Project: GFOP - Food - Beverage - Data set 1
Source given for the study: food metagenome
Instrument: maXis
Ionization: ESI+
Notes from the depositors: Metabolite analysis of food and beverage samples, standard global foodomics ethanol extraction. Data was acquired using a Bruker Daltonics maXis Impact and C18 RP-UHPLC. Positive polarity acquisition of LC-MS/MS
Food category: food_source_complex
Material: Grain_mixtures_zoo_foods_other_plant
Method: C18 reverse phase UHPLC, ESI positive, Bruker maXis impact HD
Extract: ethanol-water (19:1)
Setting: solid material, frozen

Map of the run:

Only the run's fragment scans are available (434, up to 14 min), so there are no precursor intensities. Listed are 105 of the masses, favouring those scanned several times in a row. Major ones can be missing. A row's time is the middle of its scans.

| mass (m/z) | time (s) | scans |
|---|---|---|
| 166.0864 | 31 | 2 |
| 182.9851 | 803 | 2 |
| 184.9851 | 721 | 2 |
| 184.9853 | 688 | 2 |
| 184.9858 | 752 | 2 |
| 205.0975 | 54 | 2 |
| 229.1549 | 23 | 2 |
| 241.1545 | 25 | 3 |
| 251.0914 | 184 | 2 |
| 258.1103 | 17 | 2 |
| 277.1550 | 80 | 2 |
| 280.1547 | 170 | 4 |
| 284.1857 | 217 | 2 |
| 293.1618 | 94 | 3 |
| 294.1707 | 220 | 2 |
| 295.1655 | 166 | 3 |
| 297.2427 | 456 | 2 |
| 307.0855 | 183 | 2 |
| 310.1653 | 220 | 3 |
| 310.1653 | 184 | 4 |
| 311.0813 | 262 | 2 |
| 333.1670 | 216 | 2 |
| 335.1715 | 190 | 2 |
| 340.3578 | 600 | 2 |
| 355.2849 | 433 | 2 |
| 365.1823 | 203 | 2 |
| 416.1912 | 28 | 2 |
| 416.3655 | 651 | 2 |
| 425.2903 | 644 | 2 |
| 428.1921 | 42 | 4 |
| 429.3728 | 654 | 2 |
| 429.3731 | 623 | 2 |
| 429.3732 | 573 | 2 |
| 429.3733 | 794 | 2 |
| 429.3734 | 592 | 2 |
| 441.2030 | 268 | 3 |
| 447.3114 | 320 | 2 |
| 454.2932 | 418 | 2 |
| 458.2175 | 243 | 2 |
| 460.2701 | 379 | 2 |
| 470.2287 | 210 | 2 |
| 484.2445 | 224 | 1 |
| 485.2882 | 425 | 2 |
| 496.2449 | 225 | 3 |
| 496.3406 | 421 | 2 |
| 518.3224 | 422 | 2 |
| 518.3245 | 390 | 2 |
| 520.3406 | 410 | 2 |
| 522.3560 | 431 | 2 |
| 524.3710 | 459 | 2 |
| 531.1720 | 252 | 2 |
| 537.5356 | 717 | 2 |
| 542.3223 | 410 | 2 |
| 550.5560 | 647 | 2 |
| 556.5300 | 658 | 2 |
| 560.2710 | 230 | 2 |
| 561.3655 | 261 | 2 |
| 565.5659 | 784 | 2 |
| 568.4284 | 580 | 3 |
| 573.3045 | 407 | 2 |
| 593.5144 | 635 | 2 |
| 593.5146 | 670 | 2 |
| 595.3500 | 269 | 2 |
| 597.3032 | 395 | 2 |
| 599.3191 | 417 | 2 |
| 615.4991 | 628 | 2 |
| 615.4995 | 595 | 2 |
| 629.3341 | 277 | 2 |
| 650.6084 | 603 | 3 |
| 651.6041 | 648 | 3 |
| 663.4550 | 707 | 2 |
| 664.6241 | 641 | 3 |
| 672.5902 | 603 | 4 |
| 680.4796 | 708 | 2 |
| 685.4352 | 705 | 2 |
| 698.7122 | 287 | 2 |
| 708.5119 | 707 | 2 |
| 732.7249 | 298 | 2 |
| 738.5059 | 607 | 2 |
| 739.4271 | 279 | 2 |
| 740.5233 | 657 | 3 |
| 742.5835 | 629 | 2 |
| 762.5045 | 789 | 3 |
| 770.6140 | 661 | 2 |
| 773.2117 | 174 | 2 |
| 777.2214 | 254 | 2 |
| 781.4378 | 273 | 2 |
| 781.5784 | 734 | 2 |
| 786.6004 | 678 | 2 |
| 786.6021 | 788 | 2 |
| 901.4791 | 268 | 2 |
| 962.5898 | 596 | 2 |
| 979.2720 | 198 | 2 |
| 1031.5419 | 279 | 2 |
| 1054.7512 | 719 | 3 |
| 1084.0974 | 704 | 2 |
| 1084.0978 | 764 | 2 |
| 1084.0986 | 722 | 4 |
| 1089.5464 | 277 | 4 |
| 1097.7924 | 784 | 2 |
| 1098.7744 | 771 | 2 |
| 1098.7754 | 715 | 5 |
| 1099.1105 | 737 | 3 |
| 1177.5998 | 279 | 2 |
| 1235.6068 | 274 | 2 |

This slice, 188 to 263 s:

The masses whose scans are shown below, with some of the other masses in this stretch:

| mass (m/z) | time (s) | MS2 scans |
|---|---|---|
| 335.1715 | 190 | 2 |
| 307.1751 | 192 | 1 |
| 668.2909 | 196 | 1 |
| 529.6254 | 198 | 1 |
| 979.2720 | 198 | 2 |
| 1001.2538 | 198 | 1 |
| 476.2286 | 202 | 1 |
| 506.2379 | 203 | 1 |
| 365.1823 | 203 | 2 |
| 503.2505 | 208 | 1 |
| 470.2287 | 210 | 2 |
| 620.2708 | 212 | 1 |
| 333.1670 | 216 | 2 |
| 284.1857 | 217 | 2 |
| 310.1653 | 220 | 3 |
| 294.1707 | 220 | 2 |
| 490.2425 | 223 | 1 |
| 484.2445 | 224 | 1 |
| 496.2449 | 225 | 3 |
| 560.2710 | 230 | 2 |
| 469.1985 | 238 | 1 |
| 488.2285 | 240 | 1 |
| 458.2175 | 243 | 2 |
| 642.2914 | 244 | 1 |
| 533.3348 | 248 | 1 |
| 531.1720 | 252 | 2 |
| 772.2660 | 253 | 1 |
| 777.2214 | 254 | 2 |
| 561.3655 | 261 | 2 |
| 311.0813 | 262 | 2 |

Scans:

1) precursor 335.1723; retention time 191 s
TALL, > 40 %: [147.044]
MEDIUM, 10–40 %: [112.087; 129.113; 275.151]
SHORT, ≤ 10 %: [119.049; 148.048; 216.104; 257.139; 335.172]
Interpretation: Neutral losses: C2H4O2 to 275.151. Fragments with one fitting formula: 129.113 C5H13N4+, 112.087 C5H10N3+. Candidate ion formulas, none certain: C16H23N4O4+ 0.42.

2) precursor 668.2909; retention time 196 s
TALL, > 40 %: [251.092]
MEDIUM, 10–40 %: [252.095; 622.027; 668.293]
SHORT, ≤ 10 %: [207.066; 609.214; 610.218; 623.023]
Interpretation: Ion formula probably C32H46NO14+.
Peak formulas, by exact mass:
m/z 207.066 C11H11O4+
m/z 251.092 C13H15O5+
m/z 668.293 precursor
Ranked candidates for C32H42O14 [M+NH4]+:
COc1cc(C=CC(=O)OCCOCCOCCOCCOCCOC(=O)C=Cc2cc(OC)c(O)c(OC)c2)cc(OC)c1O (in silico) (0.20)
not listed (0.80)

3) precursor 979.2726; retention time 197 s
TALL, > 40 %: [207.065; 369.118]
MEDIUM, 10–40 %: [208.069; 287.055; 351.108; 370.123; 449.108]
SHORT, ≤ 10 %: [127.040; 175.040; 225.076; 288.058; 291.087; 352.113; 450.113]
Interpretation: [M+H]+ of C44H50O25; a weak lead is COc1cc(C=CC(=O)OC2C(OC3C(Oc4c(-c5ccc(O)cc5)oc5cc(OC6OC(CO)C(O)C(O)C6O)cc(O)c5c4=O)OC(CO)C(O)C3O)OC(CO)C(O)C2O)cc(OC)c1O or something close to it. Likely class: Flavonoids.
Peak formulas, by exact mass:
m/z 207.065 C11H11O4+
m/z 287.055 C15H11O6+
m/z 351.108 C17H19O8+
m/z 369.118 C17H21O9+
m/z 449.108 C21H21O11+
Ranked candidates for C44H50O25 [M+H]+:
COc1cc(C=CC(=O)OC2C(OC3C(Oc4c(-c5ccc(O)cc5)oc5cc(OC6OC(CO)C(O)C(O)C6O)cc(O)c5c4=O)OC(CO)C(O)C3O)OC(CO)C(O)C2O)cc(OC)c1O (0.11)
COc1cc(C=CC(=O)OC2C(Oc3c(-c4ccc(O)cc4)oc4cc(OC5OC(CO)C(O)C(O)C5OC5OC(CO)C(O)C(O)C5O)cc(O)c4c3=O)OC(CO)C(O)C2O)cc(OC)c1O (0.10)
COc1cc(C=CC(=O)OCC2OC(OC3C(Oc4c(-c5ccc(O)cc5)oc5cc(OC6OC(CO)C(O)C(O)C6O)cc(O)c5c4=O)OC(CO)C(O)C3O)C(O)C(O)C2O)cc(OC)c1O (0.04)
not listed (0.75)

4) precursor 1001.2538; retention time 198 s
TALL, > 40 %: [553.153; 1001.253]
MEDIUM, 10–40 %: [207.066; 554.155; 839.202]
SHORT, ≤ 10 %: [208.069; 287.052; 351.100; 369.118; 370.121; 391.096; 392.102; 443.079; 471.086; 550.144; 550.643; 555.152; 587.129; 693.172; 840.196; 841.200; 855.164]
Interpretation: Comes out with scan 3, and together they fit one molecule, C44H50O25, as [M+H]+ there and [M+Na]+ here. The ion is then C44H50NaO25+.
Peak formulas, by exact mass:
m/z 207.066 C11H11O4+
m/z 287.052 C13H12NaO6+
m/z 351.100 C22H16NaO3+
m/z 369.118 C17H21O9+
m/z 443.079 C16H20NaO13+
m/z 553.153 C23H30NaO14+
m/z 839.202 C38H40NaO20+
m/z 1001.253 precursor
Ranked candidates for C44H50O25 [M+Na]+:
COc1cc(C=CC(=O)OC2C(OC3C(Oc4c(-c5ccc(O)cc5)oc5cc(OC6OC(CO)C(O)C(O)C6O)cc(O)c5c4=O)OC(CO)C(O)C3O)OC(CO)C(O)C2O)cc(OC)c1O (0.27)
COc1cc(C=CC(=O)OCC2OC(OC3C(Oc4c(-c5ccc(O)cc5)oc5cc(OC6OC(CO)C(O)C(O)C6O)cc(O)c5c4=O)OC(CO)C(O)C3O)C(O)C(O)C2O)cc(OC)c1O (0.11)
COc1cc(C=CC(=O)OC2C(O)C(CO)OC(OC3C(Oc4c(-c5ccc(O)cc5)oc5cc(OC6OC(CO)C(O)C(O)C6O)cc(O)c5c4=O)OC(CO)C(O)C3O)C2O)cc(OC)c1O (0.07)
COc1cc(C=CC(=O)OC2C(OCC3OC(Oc4cc(O)c5c(=O)c(OC6OC(CO)C(O)C(O)C6O)c(-c6ccc(O)cc6)oc5c4)C(O)C(O)C3O)OC(CO)C(O)C2O)cc(OC)c1O (0.04)
COc1cc(C=CC(=O)OC2C(CO)OC(OC3C(Oc4c(-c5ccc(O)cc5)oc5cc(OC6OC(CO)C(O)C(O)C6O)cc(O)c5c4=O)OC(CO)C(O)C3O)C(O)C2O)cc(OC)c1O (0.03)
not listed (0.48)

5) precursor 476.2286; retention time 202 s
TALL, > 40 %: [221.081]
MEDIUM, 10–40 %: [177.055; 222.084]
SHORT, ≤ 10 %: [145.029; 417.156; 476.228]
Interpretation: Ion formula probably C25H34NO8+.
Peak formulas, by exact mass:
m/z 145.029 C9H5O2+
m/z 177.055 C10H9O3+
m/z 221.081 C12H13O4+
m/z 417.156 C22H25O8+
m/z 476.228 precursor

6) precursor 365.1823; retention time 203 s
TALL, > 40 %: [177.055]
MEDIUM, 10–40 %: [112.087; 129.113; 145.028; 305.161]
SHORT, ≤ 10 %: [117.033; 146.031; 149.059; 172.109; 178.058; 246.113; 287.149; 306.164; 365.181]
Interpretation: Neutral losses: C2H4O2 to 305.161. Fragments with one fitting formula: 129.113 C5H13N4+, 112.087 C5H10N3+. Candidate ion formulas, none certain: C17H25N4O5+ 0.21. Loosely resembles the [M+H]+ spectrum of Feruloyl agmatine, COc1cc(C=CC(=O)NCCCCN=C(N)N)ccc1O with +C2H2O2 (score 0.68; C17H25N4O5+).

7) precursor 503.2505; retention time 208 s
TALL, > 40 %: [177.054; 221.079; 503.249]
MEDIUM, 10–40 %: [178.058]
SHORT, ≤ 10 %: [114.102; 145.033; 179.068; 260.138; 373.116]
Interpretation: Ion C25H35N4O7+, likely [M+H]+ of C25H34N4O7; structure open. A better scan would help confirm this.
Peak formulas, by exact mass:
m/z 114.102 C5H12N3+
m/z 177.054 C10H9O3+
m/z 221.079 C10H11N3O3+•
m/z 503.249 precursor
Ranked candidates for C25H34N4O7 [M+H]+:
COc1cc(C(O)C(CO)Oc2ccc(C=CC(=O)NCCCCNC(=N)N)cc2OC)ccc1O (in silico) (0.16)
not listed (0.84)

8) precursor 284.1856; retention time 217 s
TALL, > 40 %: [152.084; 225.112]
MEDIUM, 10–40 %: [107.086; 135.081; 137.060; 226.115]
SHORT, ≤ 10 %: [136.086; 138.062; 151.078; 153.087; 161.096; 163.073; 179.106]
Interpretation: Composition C15H26NO4+; not identified further.
Peak formulas, by exact mass:
m/z 107.086 C8H11+
m/z 135.081 C9H11O+
m/z 137.060 C8H9O2+
m/z 152.084 C9H12O2+•
m/z 225.112 C12H17O4+

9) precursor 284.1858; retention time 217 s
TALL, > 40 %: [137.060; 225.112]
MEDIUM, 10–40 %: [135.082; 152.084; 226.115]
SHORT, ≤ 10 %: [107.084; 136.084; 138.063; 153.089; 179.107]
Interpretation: Composition C15H26NO4+; not identified further.
Peak formulas, by exact mass:
m/z 137.060 C8H9O2+
m/z 152.084 C9H12O2+•
m/z 179.107 C11H15O2+
m/z 225.112 C12H17O4+

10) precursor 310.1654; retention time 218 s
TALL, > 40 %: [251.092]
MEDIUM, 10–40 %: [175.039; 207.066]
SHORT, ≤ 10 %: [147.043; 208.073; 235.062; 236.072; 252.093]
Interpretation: [M]+, C16H24NO5, COc1cc(C=CC(=O)OCC[N+](C)(C)C)cc(OC)c1O, Sinapine [level 2].
Peak formulas, by exact mass:
m/z 207.066 C11H11O4+ (piece *C(=O)C=Cc1cc(OC)c(O)c(OC)c1)
m/z 251.092 C13H15O5+ (piece *CCOC(=O)C=Cc1cc(OC)c(O)c(OC)c1)

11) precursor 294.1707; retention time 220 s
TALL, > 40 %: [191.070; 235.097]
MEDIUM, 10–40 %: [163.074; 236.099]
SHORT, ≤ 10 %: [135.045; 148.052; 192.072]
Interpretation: Ion C16H24NO4+, likely [M]+ of C16H24NO4; structure open. Likely class: Cinnamic acids and derivatives.
Peak formulas, by exact mass:
m/z 191.070 C11H11O3+
m/z 235.097 C13H15O4+
Ranked candidates for C16H24NO4 [M]+:
COc1ccc(C=CC(=O)OCC[N+](C)(C)C)cc1OC (0.48)
not listed (0.52)

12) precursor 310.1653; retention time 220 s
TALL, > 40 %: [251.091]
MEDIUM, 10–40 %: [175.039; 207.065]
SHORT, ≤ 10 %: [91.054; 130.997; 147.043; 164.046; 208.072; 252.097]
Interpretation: Level 2: Sinapine | C16H24NO5 | [M]+ | C(C[N+](C)(C)C)OC(=O)C=Cc1cc(OC)c(O)c(OC)c1. (Cinnamic acids and derivatives).
Peak formulas, by exact mass:
m/z 147.043 C9H7O2+ coumaroyl acylium
m/z 207.065 C11H11O4+ (piece *C(=O)C=Cc1cc(OC)c(O)c(OC)c1)
m/z 251.091 C13H15O5+ (piece *CCOC(=O)C=Cc1cc(OC)c(O)c(OC)c1)

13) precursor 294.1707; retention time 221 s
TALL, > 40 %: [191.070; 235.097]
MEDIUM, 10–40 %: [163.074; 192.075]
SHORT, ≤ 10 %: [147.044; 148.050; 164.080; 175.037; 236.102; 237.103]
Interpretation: Ion C16H24NO4+, likely [M]+ of C16H24NO4; structure open. Likely class: Cinnamic acids and derivatives.
Peak formulas, by exact mass:
m/z 191.070 C11H11O3+
m/z 235.097 C13H15O4+
Ranked candidates for C16H24NO4 [M]+:
COc1ccc(C=CC(=O)OCC[N+](C)(C)C)cc1OC (0.48)
not listed (0.52)

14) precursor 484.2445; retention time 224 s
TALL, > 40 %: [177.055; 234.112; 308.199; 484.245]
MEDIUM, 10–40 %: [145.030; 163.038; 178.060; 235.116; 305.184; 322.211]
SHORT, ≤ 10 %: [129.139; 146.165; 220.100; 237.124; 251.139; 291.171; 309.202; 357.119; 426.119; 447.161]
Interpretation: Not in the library, but it fragments like Di-feruloyl-spermidine (COc1cc(C=CC(=O)NCCCCNCCCNC(=O)C=Cc2ccc(O)c(OC)c2)ccc1O) offset by -14.0157 = -CH2. (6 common, 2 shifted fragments) Ion C26H34N3O6+, neutral C26H33N3O6. Suggests one CH2 fewer (demethylated form or lower homolog). The formula is firmer than the structure.
Peak formulas, by exact mass:
m/z 146.165 C7H20N3+
m/z 163.038 C7H5N3O2+•
m/z 177.055 C10H9O3+
m/z 234.112 C13H16NO3+
m/z 291.171 C16H23N2O3+
m/z 308.199 C18H28O4+•
m/z 484.245 precursor

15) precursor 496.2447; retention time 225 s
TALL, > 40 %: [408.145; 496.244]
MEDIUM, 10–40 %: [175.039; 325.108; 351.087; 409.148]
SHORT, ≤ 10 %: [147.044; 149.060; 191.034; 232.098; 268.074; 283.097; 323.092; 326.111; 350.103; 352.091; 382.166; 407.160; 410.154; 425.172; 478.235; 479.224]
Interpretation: Ion C27H34N3O6+, likely [M+H]+ of C27H33N3O6; structure open.
Peak formulas, by exact mass:
m/z 149.060 C9H9O2+
m/z 175.039 C10H7O3+
m/z 191.034 C10H7O4+
m/z 283.097 C17H15O4+
m/z 323.092 C19H15O5+
m/z 325.108 C19H17O5+
m/z 350.103 C20H16NO5+
m/z 351.087 C20H15O6+
m/z 407.160 C23H23N2O5+
m/z 408.145 C23H22NO6+
m/z 425.172 C23H25N2O6+
m/z 478.235 C27H32N3O5+
m/z 496.244 precursor
Ranked candidates for C27H33N3O6 [M+H]+:
COc1ccc2cc1Oc1cc(cc(OC)c1O)C=CC(=O)NCCCCNCCCNC(=O)C=C2 (0.07)
COc1cc2ccc1Oc1cc(cc(OC)c1O)C=CC(=O)NCCCCNCCCNC(=O)C=C2 (in silico) (0.05)
COc1c2ccc(c1OC)Oc1cc(ccc1O)C=CC(=O)NCCCNCCCCNC(=O)C=C2 (0.04)
not listed (0.84)

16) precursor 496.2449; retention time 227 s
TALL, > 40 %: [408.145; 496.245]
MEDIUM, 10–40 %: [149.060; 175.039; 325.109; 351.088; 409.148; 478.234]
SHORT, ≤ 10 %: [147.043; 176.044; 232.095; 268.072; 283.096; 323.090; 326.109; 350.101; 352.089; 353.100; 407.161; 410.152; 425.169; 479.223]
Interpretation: Ion C27H34N3O6+, likely [M+H]+ of C27H33N3O6; structure open.
Peak formulas, by exact mass:
m/z 149.060 C9H9O2+
m/z 175.039 C10H7O3+
m/z 268.072 C14H10N3O3+
m/z 283.096 C17H15O4+
m/z 325.109 C19H17O5+
m/z 350.101 C20H16NO5+
m/z 351.088 C20H15O6+
m/z 407.161 C23H23N2O5+
m/z 408.145 C23H22NO6+
m/z 478.234 C27H32N3O5+
m/z 496.245 precursor
Ranked candidates for C27H33N3O6 [M+H]+:
COc1ccc2cc1Oc1cc(cc(OC)c1O)C=CC(=O)NCCCCNCCCNC(=O)C=C2 (0.07)
COc1cc2ccc1Oc1cc(cc(OC)c1O)C=CC(=O)NCCCCNCCCNC(=O)C=C2 (in silico) (0.05)
COc1c2ccc(c1OC)Oc1cc(ccc1O)C=CC(=O)NCCCNCCCCNC(=O)C=C2 (0.04)
not listed (0.84)

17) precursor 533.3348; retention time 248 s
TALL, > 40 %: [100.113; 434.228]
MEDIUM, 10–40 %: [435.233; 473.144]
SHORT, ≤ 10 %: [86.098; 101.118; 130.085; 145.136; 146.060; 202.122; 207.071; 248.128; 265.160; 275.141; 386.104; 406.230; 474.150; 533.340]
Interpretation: Ion C28H45N4O6+, likely [M+H]+ of C28H44N4O6; structure open.
Peak formulas, by exact mass:
m/z 100.113 C6H14N+
m/z 146.060 C9H8NO+
m/z 202.122 C13H16NO+
m/z 248.128 C14H18NO3+
m/z 434.228 C22H32N3O6+
m/z 533.340 precursor
Ranked candidates for C28H44N4O6 [M+H]+:
CCC(C)C(NC)C(=O)NC1C(=O)NC(CC(C)C)C(=O)NC(C(=O)O)Cc2ccc(cc2)OC1C(C)C (in silico) (0.06)
CNC(CC(C)C)C(=O)NC1C(=O)NC(CC(C)C)C(=O)NC(C(=O)O)Cc2ccc(cc2)OC1C(C)C (in silico) (0.04)
not listed (0.90)

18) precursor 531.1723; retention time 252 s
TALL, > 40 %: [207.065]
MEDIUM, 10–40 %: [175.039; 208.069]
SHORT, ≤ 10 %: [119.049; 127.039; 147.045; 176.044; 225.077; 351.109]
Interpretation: Composition C23H31O14+; not identified further. Likely class: Cinnamic acids and derivatives.
Peak formulas, by exact mass:
m/z 147.045 C9H7O2+
m/z 175.039 C10H7O3+
m/z 207.065 C11H11O4+

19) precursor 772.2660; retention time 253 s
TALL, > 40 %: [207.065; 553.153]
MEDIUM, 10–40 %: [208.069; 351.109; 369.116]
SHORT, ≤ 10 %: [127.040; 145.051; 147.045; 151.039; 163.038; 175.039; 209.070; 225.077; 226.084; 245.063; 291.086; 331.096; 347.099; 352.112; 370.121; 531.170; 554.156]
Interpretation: Ion C34H46NO19+, likely [M+NH4]+ of C34H42O19; structure open. Likely class: Cinnamic acids and derivatives.
Peak formulas, by exact mass:
m/z 151.039 C8H7O3+
m/z 175.039 C10H7O3+
m/z 207.065 C11H11O4+
m/z 351.109 C17H19O8+
m/z 369.116 C27H15NO+•
m/z 531.170 C23H31O14+
Ranked candidates for C34H42O19 [M+NH4]+:
3',6-Disinapoylsucrose, COc1cc(C=CC(=O)OCC2OC(OC3(CO)OC(CO)C(O)C3OC(=O)C=Cc3cc(OC)c(O)c(OC)c3)C(O)C(O)C2O)cc(OC)c1O (0.07)
Sibiricose A4, COc1cc(C=CC(=O)OC2C(CO)OC(OC3(CO)OC(CO)C(O)C3OC(=O)C=Cc3cc(OC)c(O)c(OC)c3)C(O)C2O)cc(OC)c1O (0.06)
COc1cc(C=CC(=O)OCC2OC(CO)(OC3OC(CO)C(O)C(OC(=O)C=Cc4cc(OC)c(O)c(OC)c4)C3O)C(O)C2O)cc(OC)c1O (0.05)
1,2-Disinapoylgentiobiose, COc1cc(C=CC(=O)OC2OC(COC3OC(CO)C(O)C(O)C3O)C(O)C(O)C2OC(=O)C=Cc2cc(OC)c(O)c(OC)c2)cc(OC)c1O (0.04)
COc1cc(C=CC(=O)OC2C(OC3(CO)OC(CO)C(O)C3OC(=O)C=Cc3cc(OC)c(O)c(OC)c3)OC(CO)C(O)C2O)cc(OC)c1O (0.04)
not listed (0.74)

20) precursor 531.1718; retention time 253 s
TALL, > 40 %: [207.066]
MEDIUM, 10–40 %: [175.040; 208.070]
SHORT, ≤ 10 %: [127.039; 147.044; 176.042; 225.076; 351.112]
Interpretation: Composition C23H31O14+; not identified further. Likely class: Cinnamic acids and derivatives.
Peak formulas, by exact mass:
m/z 127.039 C6H7O3+
m/z 147.044 C9H7O2+
m/z 207.066 C11H11O4+

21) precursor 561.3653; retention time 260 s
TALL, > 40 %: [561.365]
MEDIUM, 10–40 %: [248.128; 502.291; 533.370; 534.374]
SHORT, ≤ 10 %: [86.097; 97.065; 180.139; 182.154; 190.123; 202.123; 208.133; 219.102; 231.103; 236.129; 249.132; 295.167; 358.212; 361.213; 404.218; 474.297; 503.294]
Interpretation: Neutral losses: CO to 533.370, C3H9N to 502.291. Fragments with one fitting formula: 97.065 C6H9O+, 86.097 C5H12N+.

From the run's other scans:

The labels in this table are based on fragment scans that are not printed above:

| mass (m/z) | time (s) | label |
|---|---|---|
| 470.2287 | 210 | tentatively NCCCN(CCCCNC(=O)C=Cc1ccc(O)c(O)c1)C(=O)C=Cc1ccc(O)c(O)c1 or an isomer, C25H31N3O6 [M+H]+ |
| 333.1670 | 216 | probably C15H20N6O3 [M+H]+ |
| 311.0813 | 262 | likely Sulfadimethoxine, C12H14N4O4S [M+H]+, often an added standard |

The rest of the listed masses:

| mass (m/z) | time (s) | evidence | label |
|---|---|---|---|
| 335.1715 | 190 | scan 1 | unknown |
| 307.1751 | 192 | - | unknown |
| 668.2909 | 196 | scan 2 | tentatively C32H46NO14+ |
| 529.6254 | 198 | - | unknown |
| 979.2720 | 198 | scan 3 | tentatively COc1cc(C=CC(=O)OC2C(OC3C(Oc4c(-c5ccc(O)cc5)oc5cc(OC6OC(CO)C(O)C(O)C6O)cc(O)c5c4=O)OC(CO)C(O)C3O)OC(CO)C(O)C2O)cc(OC)c1O or an isomer, C44H50O25 [M+H]+ |
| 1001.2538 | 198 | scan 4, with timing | probably [M+Na]+ of the molecule that gives 979.2720 (C44H50O25) |
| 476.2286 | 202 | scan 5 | tentatively C25H34NO8+ |
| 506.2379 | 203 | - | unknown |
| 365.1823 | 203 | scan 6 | unknown |
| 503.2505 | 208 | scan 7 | probably C25H34N4O7 [M+H]+ |
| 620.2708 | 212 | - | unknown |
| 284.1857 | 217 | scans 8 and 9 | C15H26NO4+ |
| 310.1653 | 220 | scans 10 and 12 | putatively Sinapine, C16H24NO5 [M]+ |
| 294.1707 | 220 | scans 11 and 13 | probably C16H24NO4 [M]+ |
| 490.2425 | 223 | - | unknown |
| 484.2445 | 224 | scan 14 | C26H34N3O6+ |
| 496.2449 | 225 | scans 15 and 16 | probably C27H33N3O6 [M+H]+ |
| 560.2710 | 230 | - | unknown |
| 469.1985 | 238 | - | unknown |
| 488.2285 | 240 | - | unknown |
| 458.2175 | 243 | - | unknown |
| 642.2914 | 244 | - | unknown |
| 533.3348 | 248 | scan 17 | probably C28H44N4O6 [M+H]+ |
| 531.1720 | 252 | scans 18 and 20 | C23H31O14+ |
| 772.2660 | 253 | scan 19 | probably C34H42O19 [M+NH4]+ |
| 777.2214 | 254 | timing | probably [M+Na]+ of the molecule that gives 772.2660 (C34H42O19) |
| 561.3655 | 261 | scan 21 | unknown |

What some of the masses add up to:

- At 198 s, 2 masses probably come from one molecule, tentatively COc1cc(C=CC(=O)OC2C(OC3C(Oc4c(-c5ccc(O)cc5)oc5cc(OC6OC(CO)C(O)C(O)C6O)cc(O)c5c4=O)OC(CO)C(O)C3O)OC(CO)C(O)C2O)cc(OC)c1O or an isomer (C44H50O25): 979.2720 [M+H]+ and 1001.2538 [M+Na]+.
- At 253 s, 2 masses probably come from one molecule, C34H42O19: 772.2660 [M+NH4]+ and 777.2214 [M+Na]+.